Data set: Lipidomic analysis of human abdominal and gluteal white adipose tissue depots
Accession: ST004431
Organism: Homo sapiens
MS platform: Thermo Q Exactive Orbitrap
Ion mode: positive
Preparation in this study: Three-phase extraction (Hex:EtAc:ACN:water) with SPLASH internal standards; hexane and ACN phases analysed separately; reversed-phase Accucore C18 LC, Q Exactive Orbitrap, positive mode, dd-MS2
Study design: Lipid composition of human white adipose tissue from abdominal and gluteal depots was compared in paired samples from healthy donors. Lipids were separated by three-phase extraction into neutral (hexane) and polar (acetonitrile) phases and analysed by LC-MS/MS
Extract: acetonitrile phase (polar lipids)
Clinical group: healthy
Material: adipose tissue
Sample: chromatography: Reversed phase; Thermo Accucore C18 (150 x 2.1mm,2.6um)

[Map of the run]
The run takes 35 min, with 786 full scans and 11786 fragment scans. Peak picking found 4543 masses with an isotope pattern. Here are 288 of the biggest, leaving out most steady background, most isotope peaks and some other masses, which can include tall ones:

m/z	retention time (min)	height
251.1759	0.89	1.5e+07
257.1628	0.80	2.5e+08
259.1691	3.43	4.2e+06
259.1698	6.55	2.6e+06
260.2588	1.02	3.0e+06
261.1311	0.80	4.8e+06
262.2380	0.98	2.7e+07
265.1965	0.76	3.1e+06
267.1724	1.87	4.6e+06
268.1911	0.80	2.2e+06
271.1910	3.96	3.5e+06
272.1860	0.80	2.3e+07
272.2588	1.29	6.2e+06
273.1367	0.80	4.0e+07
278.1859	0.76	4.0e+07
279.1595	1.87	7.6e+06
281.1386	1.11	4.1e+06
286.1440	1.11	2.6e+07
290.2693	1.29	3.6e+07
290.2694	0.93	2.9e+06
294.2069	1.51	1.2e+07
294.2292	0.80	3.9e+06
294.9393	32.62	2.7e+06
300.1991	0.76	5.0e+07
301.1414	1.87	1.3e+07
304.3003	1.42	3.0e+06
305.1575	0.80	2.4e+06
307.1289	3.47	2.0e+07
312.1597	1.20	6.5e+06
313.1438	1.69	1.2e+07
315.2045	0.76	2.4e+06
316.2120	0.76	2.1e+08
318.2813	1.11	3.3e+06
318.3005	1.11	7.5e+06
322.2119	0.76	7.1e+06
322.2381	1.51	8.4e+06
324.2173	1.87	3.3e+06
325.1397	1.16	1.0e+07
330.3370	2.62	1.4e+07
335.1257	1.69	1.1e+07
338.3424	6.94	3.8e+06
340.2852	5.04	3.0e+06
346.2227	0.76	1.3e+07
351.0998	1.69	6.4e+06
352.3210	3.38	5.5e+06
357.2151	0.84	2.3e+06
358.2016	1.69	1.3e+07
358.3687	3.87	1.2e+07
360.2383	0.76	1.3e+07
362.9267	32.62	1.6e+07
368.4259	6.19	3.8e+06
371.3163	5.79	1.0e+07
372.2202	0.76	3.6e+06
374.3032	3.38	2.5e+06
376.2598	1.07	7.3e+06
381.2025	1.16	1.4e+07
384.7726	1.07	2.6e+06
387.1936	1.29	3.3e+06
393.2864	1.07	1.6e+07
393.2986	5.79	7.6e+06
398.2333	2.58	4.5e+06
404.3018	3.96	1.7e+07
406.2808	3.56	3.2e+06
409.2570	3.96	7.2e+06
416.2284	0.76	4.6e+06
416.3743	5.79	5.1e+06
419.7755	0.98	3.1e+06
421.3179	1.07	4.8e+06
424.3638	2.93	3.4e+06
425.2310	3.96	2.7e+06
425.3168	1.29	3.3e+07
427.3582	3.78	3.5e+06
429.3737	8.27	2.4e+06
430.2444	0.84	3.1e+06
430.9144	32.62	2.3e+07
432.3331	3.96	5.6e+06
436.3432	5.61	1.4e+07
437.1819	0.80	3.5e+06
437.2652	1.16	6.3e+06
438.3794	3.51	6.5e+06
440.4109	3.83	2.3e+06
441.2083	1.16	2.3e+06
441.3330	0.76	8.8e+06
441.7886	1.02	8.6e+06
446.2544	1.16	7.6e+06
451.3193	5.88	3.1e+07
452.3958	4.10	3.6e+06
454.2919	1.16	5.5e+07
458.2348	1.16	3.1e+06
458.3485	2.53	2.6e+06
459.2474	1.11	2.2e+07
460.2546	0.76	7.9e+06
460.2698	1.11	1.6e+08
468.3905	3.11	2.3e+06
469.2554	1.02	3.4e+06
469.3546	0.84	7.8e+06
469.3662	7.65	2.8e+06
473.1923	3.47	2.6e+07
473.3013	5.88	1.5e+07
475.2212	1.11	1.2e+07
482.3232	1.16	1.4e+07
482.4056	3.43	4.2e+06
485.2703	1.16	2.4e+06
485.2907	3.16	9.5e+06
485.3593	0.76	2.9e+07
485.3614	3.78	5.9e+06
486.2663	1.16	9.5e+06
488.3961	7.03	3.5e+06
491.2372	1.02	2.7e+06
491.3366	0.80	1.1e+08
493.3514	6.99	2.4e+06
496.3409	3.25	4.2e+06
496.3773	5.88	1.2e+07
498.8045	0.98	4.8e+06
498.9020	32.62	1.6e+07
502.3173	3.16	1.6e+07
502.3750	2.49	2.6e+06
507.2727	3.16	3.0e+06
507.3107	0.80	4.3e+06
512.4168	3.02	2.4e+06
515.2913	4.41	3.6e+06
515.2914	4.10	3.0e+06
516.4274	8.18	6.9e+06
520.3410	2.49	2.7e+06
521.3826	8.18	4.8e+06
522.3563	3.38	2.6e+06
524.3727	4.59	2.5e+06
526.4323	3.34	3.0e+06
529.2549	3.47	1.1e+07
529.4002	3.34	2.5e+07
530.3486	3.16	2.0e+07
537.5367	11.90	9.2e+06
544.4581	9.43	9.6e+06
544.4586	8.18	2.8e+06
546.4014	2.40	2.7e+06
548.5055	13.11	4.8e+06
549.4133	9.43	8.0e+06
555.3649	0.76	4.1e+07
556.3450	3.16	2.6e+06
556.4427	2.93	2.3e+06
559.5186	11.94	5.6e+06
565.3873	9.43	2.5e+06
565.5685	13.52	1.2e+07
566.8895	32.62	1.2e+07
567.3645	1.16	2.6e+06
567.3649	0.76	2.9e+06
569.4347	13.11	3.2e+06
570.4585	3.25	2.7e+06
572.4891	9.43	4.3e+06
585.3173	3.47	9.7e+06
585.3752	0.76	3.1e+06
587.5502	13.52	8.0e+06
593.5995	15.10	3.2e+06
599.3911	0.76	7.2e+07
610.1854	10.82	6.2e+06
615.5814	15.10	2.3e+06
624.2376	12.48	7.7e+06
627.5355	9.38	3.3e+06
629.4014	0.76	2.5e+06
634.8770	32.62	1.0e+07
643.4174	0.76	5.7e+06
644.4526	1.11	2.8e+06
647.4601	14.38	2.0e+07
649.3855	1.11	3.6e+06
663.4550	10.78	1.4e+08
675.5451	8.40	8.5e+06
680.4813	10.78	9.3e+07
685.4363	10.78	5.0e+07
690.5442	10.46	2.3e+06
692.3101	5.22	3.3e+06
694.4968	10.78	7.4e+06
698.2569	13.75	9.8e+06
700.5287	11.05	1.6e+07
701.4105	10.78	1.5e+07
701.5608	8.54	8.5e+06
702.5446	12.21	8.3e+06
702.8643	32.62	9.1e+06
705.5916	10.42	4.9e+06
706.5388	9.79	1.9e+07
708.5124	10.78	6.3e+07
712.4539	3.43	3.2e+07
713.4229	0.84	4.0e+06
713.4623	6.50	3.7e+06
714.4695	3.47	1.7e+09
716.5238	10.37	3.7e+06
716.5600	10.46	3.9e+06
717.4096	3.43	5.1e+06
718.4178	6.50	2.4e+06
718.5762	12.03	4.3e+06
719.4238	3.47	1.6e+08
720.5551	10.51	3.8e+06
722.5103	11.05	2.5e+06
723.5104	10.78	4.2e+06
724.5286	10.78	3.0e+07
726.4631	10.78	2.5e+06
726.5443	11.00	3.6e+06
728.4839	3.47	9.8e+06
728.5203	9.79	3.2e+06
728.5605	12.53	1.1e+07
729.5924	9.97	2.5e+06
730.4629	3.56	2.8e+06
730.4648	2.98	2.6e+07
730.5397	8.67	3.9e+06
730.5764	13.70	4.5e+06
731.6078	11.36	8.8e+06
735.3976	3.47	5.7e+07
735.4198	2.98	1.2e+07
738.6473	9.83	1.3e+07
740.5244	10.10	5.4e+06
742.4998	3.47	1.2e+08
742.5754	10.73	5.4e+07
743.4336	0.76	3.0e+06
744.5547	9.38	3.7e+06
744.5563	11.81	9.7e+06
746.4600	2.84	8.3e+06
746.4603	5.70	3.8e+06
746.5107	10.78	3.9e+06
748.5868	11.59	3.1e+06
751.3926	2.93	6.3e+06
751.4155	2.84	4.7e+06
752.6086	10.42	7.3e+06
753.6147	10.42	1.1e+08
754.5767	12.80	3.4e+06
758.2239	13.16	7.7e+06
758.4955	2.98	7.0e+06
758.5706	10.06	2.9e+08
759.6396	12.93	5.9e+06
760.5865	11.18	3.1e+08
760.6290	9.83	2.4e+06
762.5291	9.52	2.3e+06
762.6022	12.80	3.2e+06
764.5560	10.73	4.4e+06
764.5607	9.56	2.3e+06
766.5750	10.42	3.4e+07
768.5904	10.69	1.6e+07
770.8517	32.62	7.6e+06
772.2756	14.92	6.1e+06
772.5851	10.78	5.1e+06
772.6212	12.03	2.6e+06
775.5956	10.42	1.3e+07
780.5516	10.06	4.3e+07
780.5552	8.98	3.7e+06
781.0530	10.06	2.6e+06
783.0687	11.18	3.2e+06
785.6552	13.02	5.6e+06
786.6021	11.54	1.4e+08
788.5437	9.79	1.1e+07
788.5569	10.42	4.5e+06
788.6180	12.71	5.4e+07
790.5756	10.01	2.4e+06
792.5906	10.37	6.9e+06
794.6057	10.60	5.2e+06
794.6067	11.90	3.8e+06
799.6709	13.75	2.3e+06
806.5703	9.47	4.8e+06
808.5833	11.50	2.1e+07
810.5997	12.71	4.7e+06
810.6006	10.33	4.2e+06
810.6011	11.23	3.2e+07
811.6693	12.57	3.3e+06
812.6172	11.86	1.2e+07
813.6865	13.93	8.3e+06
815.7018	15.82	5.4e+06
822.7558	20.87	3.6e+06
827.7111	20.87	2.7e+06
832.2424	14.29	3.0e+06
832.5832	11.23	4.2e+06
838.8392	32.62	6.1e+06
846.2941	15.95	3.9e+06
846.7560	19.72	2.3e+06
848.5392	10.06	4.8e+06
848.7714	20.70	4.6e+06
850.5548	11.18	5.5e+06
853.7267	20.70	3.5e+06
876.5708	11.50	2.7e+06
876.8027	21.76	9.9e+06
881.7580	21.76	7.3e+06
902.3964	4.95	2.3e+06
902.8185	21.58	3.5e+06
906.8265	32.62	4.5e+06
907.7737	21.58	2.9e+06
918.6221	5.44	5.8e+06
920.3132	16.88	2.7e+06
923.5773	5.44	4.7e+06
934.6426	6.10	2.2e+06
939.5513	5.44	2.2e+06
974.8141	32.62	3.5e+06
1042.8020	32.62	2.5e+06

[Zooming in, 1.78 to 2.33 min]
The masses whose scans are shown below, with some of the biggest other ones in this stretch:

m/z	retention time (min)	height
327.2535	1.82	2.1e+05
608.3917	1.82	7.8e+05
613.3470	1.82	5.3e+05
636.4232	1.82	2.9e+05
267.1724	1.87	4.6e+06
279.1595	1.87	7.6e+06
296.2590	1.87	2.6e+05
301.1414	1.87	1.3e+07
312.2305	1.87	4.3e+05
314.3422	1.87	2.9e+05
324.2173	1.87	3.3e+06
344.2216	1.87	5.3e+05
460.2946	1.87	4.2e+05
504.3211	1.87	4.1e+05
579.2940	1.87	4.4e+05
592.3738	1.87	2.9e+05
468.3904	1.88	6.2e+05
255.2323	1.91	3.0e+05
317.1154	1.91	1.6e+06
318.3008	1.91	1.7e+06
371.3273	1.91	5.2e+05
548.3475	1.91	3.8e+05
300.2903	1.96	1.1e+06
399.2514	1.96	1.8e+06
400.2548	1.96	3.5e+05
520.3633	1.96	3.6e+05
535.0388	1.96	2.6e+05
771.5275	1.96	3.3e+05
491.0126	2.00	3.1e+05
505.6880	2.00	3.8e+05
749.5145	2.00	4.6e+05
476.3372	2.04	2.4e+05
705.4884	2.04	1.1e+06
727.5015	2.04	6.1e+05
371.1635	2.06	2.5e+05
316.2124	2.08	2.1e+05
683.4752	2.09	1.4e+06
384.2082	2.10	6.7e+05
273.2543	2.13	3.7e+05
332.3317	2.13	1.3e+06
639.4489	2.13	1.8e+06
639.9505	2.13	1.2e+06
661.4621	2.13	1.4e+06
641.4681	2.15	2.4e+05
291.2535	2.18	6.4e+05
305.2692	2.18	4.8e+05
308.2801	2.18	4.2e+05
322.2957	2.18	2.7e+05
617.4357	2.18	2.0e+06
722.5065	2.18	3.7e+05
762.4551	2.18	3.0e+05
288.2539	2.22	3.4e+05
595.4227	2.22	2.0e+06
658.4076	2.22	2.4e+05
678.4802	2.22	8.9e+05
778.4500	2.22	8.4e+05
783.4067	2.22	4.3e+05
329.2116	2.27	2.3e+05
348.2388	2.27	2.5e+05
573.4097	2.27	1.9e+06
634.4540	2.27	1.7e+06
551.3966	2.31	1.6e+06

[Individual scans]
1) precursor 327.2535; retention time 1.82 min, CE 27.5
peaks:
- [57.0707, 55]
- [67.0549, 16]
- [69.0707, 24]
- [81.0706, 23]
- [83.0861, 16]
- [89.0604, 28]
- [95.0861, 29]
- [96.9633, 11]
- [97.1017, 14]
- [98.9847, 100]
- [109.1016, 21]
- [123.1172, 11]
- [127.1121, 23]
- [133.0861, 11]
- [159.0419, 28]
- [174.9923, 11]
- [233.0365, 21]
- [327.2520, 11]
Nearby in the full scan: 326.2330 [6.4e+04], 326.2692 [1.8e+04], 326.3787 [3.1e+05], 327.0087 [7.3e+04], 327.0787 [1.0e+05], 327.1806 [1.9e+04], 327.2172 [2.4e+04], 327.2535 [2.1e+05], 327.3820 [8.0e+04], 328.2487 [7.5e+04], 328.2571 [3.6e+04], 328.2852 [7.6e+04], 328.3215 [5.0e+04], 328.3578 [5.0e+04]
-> The ion is C19H35O4+. May be an in-source fragment. Estimated probability 0.92. The spectrum may be mixed.

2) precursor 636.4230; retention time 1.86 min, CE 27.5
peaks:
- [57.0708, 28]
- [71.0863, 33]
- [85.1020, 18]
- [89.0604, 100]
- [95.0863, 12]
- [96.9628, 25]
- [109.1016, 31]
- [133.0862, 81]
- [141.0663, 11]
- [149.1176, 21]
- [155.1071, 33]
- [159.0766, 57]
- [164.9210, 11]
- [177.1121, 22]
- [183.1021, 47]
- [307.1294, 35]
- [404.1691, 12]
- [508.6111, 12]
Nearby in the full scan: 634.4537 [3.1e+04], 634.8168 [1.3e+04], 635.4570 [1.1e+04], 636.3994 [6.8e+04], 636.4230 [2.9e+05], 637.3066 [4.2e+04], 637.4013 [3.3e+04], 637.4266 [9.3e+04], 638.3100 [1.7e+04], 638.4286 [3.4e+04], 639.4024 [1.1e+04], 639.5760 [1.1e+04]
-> Candidate ion formulas, none certain: C34H58N3O8+, score 0.65. Assuming C34H58N3O8+: assigned product ions: 307.1294 C15H19N2O5+, 183.1021 C10H15O3+, 159.0766 C6H11N2O3+. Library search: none.

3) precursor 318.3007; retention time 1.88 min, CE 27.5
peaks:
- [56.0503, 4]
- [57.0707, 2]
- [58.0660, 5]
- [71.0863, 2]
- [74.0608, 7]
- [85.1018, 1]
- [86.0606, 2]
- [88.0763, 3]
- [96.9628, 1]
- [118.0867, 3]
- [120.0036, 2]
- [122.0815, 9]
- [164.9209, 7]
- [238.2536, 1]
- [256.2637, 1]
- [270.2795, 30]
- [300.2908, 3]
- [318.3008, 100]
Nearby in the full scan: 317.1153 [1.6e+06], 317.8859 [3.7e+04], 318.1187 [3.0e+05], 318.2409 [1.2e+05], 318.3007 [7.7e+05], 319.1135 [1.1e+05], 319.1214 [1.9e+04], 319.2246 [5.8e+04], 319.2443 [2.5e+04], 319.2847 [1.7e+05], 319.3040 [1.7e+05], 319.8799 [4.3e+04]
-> Fragment formulas: 270.2795 C17H36NO+, 122.0815 C4H12NO3+, 74.0608 C3H8NO+, 58.0660 C3H8N+. Tentatively N,N-bis(2-hydroxyethyl)tetradecan-1-amine oxide, CCCCCCCCCCCCCC[N+]([O-])(CCO)CCO or a related isomer (C18H39NO3, [M+H]+). Estimated probability 0.67.

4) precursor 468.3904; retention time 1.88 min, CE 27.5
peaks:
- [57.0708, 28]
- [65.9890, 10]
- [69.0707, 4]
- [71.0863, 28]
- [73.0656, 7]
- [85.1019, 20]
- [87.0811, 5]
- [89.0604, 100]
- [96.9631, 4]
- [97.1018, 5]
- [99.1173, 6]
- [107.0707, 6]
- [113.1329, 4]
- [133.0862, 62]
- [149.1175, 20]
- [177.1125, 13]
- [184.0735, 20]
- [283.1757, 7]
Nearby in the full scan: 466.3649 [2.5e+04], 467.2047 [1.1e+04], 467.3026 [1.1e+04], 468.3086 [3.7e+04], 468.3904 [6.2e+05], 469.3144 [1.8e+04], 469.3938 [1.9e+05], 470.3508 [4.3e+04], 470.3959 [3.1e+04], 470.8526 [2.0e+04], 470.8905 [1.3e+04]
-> Fragments: 149.1175 C7H17O3+, 85.1019 C6H13+, 71.0863 C5H11+, 57.0708 C4H9+. Tentatively Hexaethylene glycol monododecyl ether, CCCCCCCCCCCCOCCOCCOCCOCCOCCOCCO or a related isomer (C24H50O7, [M+NH4]+). Estimated probability 0.55.

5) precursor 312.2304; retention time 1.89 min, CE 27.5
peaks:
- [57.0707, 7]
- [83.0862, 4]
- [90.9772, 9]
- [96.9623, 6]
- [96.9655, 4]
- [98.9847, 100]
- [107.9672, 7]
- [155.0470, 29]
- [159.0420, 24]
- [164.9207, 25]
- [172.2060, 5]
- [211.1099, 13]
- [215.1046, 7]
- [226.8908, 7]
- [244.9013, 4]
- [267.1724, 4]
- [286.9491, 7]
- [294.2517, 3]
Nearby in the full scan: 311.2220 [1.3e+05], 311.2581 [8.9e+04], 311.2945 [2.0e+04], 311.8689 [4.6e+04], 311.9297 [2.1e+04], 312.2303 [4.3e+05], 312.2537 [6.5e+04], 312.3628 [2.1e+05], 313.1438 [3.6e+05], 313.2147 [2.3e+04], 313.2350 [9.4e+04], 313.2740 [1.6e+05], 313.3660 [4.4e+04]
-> Ion formula probably C14H35NO4P+. Estimated probability 0.71. Likely class: Organic phosphoric acids and derivatives. This scan alone may not settle the call.

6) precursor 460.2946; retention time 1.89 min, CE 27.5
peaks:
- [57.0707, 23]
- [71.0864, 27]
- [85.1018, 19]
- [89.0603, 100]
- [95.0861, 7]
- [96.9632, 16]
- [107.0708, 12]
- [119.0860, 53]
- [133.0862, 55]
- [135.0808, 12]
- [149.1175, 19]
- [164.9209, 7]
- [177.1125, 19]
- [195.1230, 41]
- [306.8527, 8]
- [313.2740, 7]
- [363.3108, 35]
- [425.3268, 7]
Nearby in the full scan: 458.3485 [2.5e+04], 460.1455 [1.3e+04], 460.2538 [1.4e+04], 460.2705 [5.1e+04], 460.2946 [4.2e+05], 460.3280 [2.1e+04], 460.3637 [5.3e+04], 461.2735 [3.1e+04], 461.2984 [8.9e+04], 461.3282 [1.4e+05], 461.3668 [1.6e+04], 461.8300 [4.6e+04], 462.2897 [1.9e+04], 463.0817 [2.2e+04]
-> Ion formula probably C20H46NO8S+. Estimated probability 0.58.
Ranked candidates for C20H42O8S [M+NH4]+: CCCCCCCCCCCCOCCOCCOCCOCCOS(=O)(=O)O 0.44; other 0.56

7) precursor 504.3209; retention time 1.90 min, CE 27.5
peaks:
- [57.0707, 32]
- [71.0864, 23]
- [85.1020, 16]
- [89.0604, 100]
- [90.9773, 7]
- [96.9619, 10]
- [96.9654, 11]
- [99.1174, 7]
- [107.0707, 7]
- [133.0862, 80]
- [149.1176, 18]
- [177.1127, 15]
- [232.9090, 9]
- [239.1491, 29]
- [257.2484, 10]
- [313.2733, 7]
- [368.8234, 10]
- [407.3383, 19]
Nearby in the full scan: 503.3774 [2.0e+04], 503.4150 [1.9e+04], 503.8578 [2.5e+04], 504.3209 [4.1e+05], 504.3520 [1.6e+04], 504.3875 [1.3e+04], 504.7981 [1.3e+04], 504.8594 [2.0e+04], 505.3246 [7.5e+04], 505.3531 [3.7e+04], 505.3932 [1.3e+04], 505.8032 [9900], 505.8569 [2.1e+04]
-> Tentatively C12-alkyl-5-ethoxy-sulfate, CCCCCCCCCCCCOCCOCCOCCOCCOCCOS(=O)(=O)O or a related isomer (C22H46O9S, [M+NH4]+). Estimated probability 0.55.

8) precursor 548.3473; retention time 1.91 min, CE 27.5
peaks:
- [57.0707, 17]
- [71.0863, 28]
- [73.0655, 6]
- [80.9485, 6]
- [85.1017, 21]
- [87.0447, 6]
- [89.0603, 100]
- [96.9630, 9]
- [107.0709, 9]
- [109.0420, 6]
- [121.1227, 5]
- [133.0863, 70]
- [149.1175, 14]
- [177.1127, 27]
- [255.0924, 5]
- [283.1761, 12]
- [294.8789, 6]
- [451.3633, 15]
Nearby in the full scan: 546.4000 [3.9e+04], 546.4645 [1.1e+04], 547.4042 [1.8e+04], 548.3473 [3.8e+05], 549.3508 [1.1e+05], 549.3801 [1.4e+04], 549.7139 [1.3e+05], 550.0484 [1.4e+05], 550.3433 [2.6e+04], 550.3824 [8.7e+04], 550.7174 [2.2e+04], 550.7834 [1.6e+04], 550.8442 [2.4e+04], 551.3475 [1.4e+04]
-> Tentatively CCCCCCCCCCCCOCCOCCOCCOCCOCCOCCOS(=O)(=O)O or a related isomer (C24H50O10S, [M+NH4]+). Estimated probability 0.62.

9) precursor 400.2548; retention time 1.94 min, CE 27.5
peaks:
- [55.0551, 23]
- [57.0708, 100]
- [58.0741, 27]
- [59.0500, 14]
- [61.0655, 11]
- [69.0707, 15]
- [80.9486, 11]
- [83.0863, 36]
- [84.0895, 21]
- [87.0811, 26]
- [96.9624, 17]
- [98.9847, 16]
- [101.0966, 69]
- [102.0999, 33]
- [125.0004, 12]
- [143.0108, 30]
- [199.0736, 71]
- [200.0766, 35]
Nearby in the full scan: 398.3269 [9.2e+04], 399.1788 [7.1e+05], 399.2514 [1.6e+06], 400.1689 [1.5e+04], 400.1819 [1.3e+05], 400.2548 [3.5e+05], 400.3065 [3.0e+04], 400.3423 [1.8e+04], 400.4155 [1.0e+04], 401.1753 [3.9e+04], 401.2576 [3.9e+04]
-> Likely Tri(butoxyethyl)phosphate, CCCCOCCOP(=O)(OCCOCCCC)OCCOCCCC (C18H39O7P, [M+H]+). What was isolated is the M+1 isotope of that ion. Estimated probability 0.78.

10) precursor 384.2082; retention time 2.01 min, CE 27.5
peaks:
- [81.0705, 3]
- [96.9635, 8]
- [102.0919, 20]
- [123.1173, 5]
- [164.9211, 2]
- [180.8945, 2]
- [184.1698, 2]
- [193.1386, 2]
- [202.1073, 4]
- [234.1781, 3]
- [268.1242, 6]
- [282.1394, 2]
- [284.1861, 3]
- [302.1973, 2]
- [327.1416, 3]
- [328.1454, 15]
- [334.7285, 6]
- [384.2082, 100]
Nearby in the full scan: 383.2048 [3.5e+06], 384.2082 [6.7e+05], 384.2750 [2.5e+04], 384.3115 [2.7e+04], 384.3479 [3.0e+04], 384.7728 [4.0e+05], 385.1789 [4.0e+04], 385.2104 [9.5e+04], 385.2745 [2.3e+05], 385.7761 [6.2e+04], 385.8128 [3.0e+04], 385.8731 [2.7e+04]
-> Losses from the precursor: C4H8 to 328.1454. The ion is C18H32NaO7+. What was isolated is the M+1 isotope of that ion.

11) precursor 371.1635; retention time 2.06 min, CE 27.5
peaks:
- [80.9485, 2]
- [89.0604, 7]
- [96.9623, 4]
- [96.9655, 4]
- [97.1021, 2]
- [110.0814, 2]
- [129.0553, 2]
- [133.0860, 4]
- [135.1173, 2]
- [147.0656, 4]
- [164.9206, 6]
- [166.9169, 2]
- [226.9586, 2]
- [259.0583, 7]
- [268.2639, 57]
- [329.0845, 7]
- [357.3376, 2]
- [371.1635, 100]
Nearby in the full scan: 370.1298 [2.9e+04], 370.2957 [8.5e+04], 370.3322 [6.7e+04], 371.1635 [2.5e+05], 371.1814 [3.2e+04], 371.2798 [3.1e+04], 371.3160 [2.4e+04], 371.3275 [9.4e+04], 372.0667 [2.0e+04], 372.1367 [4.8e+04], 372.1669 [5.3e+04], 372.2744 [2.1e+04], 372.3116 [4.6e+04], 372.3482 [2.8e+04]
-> The ion is C25H23O3+. May be an in-source fragment.

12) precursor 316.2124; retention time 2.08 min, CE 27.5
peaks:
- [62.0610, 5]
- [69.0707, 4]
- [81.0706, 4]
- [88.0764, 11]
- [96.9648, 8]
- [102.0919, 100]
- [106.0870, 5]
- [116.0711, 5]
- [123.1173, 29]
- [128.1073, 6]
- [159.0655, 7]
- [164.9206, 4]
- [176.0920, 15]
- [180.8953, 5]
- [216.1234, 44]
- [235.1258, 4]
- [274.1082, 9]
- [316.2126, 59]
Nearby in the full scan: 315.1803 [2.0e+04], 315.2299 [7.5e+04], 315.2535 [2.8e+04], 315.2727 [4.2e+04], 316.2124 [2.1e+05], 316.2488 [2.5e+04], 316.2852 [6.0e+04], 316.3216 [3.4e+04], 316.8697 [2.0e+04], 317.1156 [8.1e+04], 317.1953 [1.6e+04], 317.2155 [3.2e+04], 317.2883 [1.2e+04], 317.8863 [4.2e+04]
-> Tentatively COC(=O)CCC(=O)OCCN1C(C)(C)CC(O)CC1(C)C (C16H29NO5, [M+H]+). Estimated probability 0.58.
Ranked candidates for C16H29NO5 [M+H]+: COC(=O)CCC(=O)OCCN1C(C)(C)CC(O)CC1(C)C 0.58; C=C(CC(=O)OC)OOCCN1C(C)(C)CC(O)CC1(C)C 0.07; COC(=O)CCC(=O)OCCN1C(C)(C)CCC(O)C1(C)C 0.05; other 0.30

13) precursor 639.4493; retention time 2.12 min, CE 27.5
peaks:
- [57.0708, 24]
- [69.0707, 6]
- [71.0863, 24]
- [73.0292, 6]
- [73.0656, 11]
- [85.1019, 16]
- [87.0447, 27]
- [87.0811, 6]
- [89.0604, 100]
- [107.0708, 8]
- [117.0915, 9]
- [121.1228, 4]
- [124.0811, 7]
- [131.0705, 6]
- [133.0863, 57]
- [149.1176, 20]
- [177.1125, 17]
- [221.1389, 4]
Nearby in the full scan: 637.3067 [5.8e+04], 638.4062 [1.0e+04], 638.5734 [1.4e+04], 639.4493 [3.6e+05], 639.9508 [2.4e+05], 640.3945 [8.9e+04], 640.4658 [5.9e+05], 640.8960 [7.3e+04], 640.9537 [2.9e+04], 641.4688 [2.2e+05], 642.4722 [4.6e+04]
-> Reads as multiply charged ion. Another ion of the same compound would help confirm this. Estimated probability 0.90.

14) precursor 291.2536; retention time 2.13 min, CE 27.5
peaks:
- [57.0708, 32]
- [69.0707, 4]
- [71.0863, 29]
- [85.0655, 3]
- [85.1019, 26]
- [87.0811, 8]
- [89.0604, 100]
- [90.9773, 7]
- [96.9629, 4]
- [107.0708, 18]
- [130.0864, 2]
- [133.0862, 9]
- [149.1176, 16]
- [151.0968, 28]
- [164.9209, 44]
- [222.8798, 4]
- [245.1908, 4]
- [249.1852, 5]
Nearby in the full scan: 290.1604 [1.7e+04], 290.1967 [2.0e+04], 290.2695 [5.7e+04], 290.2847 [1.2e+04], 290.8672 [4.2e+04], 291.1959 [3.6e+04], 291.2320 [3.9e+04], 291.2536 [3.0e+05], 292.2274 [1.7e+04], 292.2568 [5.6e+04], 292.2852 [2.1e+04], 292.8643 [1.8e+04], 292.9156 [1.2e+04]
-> Fragment formulas: 151.0968 C6H15O4+, 71.0863 C5H11+, 57.0708 C4H9+. Tentatively 2-[2-(2-decoxyethoxy)ethoxy]ethanol, CCCCCCCCCCOCCOCCOCCO or a related isomer (C16H34O4, [M+H]+). Estimated probability 0.60.

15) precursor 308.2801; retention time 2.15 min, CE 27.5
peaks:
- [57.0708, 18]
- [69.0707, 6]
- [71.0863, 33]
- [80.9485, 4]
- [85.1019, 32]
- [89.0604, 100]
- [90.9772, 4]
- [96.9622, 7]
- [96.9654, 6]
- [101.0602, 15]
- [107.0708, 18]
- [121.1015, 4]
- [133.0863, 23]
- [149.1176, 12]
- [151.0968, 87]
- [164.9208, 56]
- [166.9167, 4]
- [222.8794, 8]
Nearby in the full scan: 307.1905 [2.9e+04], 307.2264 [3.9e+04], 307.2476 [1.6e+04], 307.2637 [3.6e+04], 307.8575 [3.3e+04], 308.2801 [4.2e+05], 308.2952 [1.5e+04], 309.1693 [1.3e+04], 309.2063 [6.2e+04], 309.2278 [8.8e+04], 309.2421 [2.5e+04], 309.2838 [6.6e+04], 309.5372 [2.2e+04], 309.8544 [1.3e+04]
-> Comes out with scan 14, and the two masses fit one molecule, C16H34O4, as [M+H]+ there and [M+NH4]+ here. The ion is then C16H38NO4+.
Ranked candidates for C16H34O4 [M+NH4]+: 2-[2-(2-decoxyethoxy)ethoxy]ethanol, CCCCCCCCCCOCCOCCOCCO 0.39; 2-[2-(2-decan-2-yloxyethoxy)ethoxy]ethanol, CCCCCCCCC(C)OCCOCCOCCO 0.16; 2-[2-[2-(3-methylnonoxy)ethoxy]ethoxy]ethanol, CCCCCCC(C)CCOCCOCCOCCO 0.03; 2-[2-(2-decan-3-yloxyethoxy)ethoxy]ethanol, CCCCCCCC(CC)OCCOCCOCCO 0.03; other 0.39

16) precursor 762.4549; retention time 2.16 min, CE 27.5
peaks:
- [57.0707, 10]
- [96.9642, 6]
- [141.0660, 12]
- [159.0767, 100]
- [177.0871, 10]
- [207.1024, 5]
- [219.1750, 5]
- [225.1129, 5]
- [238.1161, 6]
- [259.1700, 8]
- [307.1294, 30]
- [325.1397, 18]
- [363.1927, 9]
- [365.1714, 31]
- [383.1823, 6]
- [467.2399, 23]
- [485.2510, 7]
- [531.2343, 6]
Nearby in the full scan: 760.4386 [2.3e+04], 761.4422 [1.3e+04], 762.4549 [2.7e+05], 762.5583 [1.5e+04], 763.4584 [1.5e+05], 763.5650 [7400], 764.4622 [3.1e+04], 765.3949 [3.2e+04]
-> Low-mass fragments fit 159.0767 C6H11N2O3+, 141.0660 C6H9N2O2+. No confident formula. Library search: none.

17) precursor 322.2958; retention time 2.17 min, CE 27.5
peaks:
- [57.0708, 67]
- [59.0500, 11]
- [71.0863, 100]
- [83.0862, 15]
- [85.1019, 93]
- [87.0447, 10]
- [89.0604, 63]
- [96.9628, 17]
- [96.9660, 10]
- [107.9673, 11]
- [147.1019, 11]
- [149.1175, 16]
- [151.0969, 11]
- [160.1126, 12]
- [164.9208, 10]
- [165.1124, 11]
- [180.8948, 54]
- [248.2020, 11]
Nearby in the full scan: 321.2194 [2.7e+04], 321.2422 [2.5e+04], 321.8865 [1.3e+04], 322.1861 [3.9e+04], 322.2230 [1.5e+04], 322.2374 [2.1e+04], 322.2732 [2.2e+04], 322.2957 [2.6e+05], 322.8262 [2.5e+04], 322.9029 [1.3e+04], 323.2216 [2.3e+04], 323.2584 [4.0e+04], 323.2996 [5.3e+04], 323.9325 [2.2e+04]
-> Likely formula C17H36O4 ([M+NH4]+, ion C17H40NO4+). Estimated probability 0.88.
Ranked candidates for C17H36O4 [M+NH4]+: 2-[2-(2-undecoxyethoxy)ethoxy]ethanol, CCCCCCCCCCCOCCOCCOCCO 0.27; 2-[2-[2-(8-methyldecoxy)ethoxy]ethoxy]ethanol, CCC(C)CCCCCCCOCCOCCOCCO 0.09; 2-[2-[2-(4-methyldecoxy)ethoxy]ethoxy]ethanol, CCCCCCC(C)CCCOCCOCCOCCO 0.04; 2-[2-[2-(2-methyldecoxy)ethoxy]ethoxy]ethanol, CCCCCCCCC(C)COCCOCCOCCO 0.03; 2-[2-[2-(3-methyldecoxy)ethoxy]ethoxy]ethanol, CCCCCCCC(C)CCOCCOCCOCCO 0.03; other 0.54

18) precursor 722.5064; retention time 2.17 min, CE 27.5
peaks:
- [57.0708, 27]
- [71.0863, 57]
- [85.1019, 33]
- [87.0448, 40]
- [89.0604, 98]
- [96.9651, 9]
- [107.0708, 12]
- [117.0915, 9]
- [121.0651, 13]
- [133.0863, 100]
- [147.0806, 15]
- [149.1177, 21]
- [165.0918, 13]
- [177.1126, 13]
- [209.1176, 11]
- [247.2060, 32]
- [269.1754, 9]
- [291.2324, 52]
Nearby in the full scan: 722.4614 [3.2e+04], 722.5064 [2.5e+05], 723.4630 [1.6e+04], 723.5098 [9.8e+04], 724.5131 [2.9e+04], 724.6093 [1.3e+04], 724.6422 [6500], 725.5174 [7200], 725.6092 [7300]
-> Fragments: 291.2324 C19H31O2+, 133.0863 C6H13O3+, 89.0604 C4H9O2+, 87.0448 C4H7O2+, 85.1019 C6H13+, 71.0863 C5H11+. Tentatively CCCCCCCCCc1ccc(OCCOCCOCCOCCOCCOCCOCCOCCOCCOCCOCCO)cc1 or a related isomer (C37H68O12, [M+NH4]+). Estimated probability 0.52.
Ranked candidates for C37H68O12 [M+NH4]+: CCCCCCCCCc1ccc(OCCOCCOCCOCCOCCOCCOCCOCCOCCOCCOCCO)cc1 0.37; CCCCCCC(C)(C)c1ccc(OCCOCCOCCOCCOCCOCCOCCOCCOCCOCCOCCO)cc1 0.11; CCC(C)CCC(CC)c1ccc(OCCOCCOCCOCCOCCOCCOCCOCCOCCOCCOCCO)cc1 0.06; other 0.46

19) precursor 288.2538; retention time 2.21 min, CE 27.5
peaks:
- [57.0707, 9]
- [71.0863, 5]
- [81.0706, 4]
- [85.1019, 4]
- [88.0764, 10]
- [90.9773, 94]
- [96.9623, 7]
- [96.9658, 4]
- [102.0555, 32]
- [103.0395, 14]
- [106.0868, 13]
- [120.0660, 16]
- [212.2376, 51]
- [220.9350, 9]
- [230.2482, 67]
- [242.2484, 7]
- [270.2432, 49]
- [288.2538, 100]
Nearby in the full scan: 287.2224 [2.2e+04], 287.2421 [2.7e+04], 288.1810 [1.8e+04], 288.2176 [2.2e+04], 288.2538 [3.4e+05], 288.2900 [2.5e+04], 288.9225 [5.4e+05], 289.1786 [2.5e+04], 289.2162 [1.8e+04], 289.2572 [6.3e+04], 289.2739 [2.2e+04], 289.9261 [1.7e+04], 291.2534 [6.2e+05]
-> Losses from the precursor: H2O to 270.2432. Likely formula C16H33NO3 ([M+H]+, ion C16H34NO3+). Estimated probability 0.95.

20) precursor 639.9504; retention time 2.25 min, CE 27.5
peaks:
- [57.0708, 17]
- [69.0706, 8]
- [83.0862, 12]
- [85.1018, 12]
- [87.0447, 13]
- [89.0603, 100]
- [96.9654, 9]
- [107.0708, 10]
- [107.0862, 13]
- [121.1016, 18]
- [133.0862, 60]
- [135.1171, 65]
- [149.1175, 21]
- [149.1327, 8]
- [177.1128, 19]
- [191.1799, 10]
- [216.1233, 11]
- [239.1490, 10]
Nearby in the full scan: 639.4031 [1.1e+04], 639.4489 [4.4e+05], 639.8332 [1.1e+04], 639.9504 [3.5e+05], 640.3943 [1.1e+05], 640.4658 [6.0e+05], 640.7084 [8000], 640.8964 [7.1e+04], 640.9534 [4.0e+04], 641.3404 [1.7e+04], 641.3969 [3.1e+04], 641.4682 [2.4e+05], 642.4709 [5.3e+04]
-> Low-mass fragments fit 149.1175 C7H17O3+, 135.1171 C10H15+, 133.0862 C6H13O3+, 121.1016 C9H13+, 89.0603 C4H9O2+. No confident formula. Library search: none.

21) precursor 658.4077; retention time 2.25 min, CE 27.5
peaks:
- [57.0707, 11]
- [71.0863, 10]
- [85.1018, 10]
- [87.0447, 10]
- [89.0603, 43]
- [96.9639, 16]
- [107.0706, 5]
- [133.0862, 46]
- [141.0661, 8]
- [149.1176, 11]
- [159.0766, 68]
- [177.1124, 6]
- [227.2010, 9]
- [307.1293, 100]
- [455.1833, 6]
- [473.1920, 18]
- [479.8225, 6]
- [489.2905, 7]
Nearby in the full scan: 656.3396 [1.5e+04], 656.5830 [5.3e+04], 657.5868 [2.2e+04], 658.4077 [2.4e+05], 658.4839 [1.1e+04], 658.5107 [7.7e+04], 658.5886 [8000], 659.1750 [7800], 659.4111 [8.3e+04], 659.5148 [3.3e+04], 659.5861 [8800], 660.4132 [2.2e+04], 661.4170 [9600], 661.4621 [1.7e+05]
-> Fragments: 473.1920 C24H29N2O8+, 307.1293 C15H19N2O5+, 159.0766 C6H11N2O3+, 57.0707 C4H9+. Tentatively CCc1cc(CCC(=O)OCCNC(=O)C(=O)NCCOC(=O)CCc2cc(CC)c(O)c(C(C)(C)C)c2)cc(C(C)(C)C)c1O or a related isomer (C36H52N2O8, [M+NH4]+). Estimated probability 0.50.

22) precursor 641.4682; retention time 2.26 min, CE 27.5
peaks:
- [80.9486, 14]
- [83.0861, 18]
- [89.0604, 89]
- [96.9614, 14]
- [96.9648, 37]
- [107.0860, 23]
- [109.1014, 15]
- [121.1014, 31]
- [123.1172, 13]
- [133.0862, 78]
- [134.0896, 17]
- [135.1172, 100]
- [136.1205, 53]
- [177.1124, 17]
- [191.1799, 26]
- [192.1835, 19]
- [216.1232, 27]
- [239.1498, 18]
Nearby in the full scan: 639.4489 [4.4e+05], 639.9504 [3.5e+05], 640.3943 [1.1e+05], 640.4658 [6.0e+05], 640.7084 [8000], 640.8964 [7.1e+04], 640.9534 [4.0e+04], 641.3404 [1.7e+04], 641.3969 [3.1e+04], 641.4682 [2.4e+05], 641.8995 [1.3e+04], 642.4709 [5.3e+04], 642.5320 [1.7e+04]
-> Low-mass fragments fit 135.1172 C10H15+, 133.0862 C6H13O3+, 121.1014 C9H13+, 107.0860 C8H11+, 89.0604 C4H9O2+. No confident formula. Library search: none.

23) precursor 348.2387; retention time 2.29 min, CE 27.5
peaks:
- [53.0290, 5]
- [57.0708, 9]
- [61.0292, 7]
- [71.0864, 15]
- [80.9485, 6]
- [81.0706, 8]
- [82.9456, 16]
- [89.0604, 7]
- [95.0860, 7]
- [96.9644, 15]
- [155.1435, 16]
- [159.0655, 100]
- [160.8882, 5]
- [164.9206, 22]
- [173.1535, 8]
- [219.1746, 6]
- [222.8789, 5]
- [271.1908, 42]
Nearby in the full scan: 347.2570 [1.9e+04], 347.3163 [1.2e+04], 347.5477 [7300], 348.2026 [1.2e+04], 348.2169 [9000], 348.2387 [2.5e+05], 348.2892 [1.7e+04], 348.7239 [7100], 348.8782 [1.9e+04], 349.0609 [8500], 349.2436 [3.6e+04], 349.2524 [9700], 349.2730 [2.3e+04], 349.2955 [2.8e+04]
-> Ion formula probably C17H34NO6+.

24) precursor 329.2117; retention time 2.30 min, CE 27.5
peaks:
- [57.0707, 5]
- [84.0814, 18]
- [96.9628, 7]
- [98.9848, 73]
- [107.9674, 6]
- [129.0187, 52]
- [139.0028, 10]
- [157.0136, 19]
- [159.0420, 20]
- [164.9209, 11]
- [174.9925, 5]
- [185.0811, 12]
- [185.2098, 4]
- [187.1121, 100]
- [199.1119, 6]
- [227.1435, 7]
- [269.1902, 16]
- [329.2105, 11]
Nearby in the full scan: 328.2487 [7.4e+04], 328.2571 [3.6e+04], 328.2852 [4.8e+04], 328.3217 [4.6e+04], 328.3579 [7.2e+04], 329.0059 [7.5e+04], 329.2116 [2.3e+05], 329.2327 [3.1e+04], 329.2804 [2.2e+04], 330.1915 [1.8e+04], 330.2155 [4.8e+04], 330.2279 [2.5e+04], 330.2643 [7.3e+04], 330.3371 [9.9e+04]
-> Low-mass fragments fit 129.0187 C5H5O4+, 84.0814 C5H10N+. No confident formula. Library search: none. The spectrum may be mixed.

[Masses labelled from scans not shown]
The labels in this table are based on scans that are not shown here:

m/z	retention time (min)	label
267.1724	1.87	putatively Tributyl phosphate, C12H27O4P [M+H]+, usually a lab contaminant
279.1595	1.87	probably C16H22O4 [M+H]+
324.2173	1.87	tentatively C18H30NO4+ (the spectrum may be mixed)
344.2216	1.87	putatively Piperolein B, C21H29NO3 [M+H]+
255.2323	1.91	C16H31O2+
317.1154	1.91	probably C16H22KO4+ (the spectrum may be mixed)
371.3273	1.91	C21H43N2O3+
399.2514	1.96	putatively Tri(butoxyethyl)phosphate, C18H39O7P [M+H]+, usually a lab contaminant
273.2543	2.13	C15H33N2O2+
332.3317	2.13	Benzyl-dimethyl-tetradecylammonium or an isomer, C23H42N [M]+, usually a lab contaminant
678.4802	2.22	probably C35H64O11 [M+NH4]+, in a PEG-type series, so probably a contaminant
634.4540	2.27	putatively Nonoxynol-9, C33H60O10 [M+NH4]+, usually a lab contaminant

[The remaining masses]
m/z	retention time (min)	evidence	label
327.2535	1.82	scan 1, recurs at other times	C19H35O4+ (the spectrum may be mixed) (perhaps background, or a peak's tail)
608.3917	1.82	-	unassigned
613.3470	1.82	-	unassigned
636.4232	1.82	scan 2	unassigned
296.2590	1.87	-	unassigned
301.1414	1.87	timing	probably [M+Na]+ of the molecule that gives 279.1595 (C16H22O4)
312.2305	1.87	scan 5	tentatively C14H35NO4P+
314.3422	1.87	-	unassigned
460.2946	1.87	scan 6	tentatively C20H46NO8S+
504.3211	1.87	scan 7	tentatively C12-alkyl-5-ethoxy-sulfate or an isomer, C22H46O9S [M+NH4]+, usually a lab contaminant
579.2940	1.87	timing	probably [2M+Na]+ of the molecule that gives 279.1595 (C16H22O4)
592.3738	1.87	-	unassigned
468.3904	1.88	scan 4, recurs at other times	tentatively Hexaethylene glycol monododecyl ether or an isomer, C24H50O7 [M+NH4]+, usually a lab contaminant (perhaps background, or a peak's tail)
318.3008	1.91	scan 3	tentatively N,N-bis(2-hydroxyethyl)tetradecan-1-amine oxide or an isomer, C18H39NO3 [M+H]+, usually a lab contaminant
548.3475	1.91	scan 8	tentatively CCCCCCCCCCCCOCCOCCOCCOCCOCCOCCOS(=O)(=O)O or an isomer, C24H50O10S [M+NH4]+, usually a lab contaminant
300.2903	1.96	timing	probably [M+H-H2O]+ of the molecule that gives 318.3008 (C18H39NO3), usually a lab contaminant
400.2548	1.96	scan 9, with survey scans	probably an isotope peak of 399.2514
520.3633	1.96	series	probably a PEG-type polymer or detergent, in a series with steps of C2H4O
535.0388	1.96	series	probably a PEG-type polymer or detergent, in a series with steps of C2H4O
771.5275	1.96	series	probably a PEG-type polymer or detergent, in a series with steps of C2H4O
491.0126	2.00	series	probably a PEG-type polymer or detergent, in a series with steps of C2H4O
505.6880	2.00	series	probably a PEG-type polymer or detergent, in a series with steps of C2H4O
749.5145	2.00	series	probably a PEG-type polymer or detergent, in a series with steps of C2H4O
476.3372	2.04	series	probably a PEG-type polymer or detergent, in a series with steps of C2H4O
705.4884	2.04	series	probably a PEG-type polymer or detergent, in a series with steps of C2H4O
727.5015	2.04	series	probably a PEG-type polymer or detergent, in a series with steps of C2H4O
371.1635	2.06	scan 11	probably C25H23O3+
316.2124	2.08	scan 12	tentatively COC(=O)CCC(=O)OCCN1C(C)(C)CC(O)CC1(C)C, C16H29NO5 [M+H]+, usually a lab contaminant
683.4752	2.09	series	probably a PEG-type polymer or detergent, in a series with steps of C2H4O
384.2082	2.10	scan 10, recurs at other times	perhaps an isotope peak of C18H32NaO7+ (perhaps background, or a peak's tail)
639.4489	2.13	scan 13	probably a multiply charged ion, in a PEG-type series, so probably a contaminant
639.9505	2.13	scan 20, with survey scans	probably an isotope peak of 639.4489
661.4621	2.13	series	probably a PEG-type polymer or detergent, in a series with steps of C2H4O
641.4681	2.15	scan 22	unassigned
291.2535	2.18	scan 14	tentatively 2-[2-(2-decoxyethoxy)ethoxy]ethanol or an isomer, C16H34O4 [M+H]+, usually a lab contaminant
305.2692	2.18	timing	probably [M+H]+ of the molecule that gives 322.2957 (C17H36O4)
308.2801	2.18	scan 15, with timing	probably [M+NH4]+ of the molecule that gives 291.2535 (tentatively 2-[2-(2-decoxyethoxy)ethoxy]ethanol or an isomer), usually a lab contaminant
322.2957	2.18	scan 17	probably C17H36O4 [M+NH4]+
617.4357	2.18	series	probably a PEG-type polymer or detergent, in a series with steps of C2H4O
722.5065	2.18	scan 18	tentatively CCCCCCCCCc1ccc(OCCOCCOCCOCCOCCOCCOCCOCCOCCOCCOCCO)cc1 or an isomer, C37H68O12 [M+NH4]+, usually a lab contaminant
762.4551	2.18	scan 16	unassigned
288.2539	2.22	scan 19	probably C16H33NO3 [M+H]+, in a PEG-type series, so probably a contaminant
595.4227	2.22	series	probably a PEG-type polymer or detergent, in a series with steps of C2H4O
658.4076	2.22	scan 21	tentatively CCc1cc(CCC(=O)OCCNC(=O)C(=O)NCCOC(=O)CCc2cc(CC)c(O)c(C(C)(C)C)c2)cc(C(C)(C)C)c1O or an isomer, C36H52N2O8 [M+NH4]+, usually a lab contaminant
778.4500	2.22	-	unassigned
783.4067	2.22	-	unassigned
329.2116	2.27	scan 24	unassigned
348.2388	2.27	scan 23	tentatively C17H34NO6+
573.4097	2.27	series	probably a PEG-type polymer or detergent, in a series with steps of C2H4O
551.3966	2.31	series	probably a PEG-type polymer or detergent, in a series with steps of C2H4O

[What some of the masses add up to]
- At 1.87 min, 3 masses probably come from one molecule, C16H22O4: 279.1595 [M+H]+, 301.1414 [M+Na]+ and 579.2940 [2M+Na]+.
- At 1.91 min, 2 masses probably come from one molecule, tentatively N,N-bis(2-hydroxyethyl)tetradecan-1-amine oxide or an isomer (C18H39NO3), usually a lab contaminant: 318.3008 [M+H]+ and 300.2903 [M+H-H2O]+.
- At 2.18 min, 2 masses probably come from one molecule, tentatively 2-[2-(2-decoxyethoxy)ethoxy]ethanol or an isomer (C16H34O4), usually a lab contaminant: 291.2535 [M+H]+ and 308.2801 [M+NH4]+.
- At 2.18 min, 2 masses probably come from one molecule, C17H36O4: 322.2957 [M+NH4]+ and 305.2692 [M+H]+.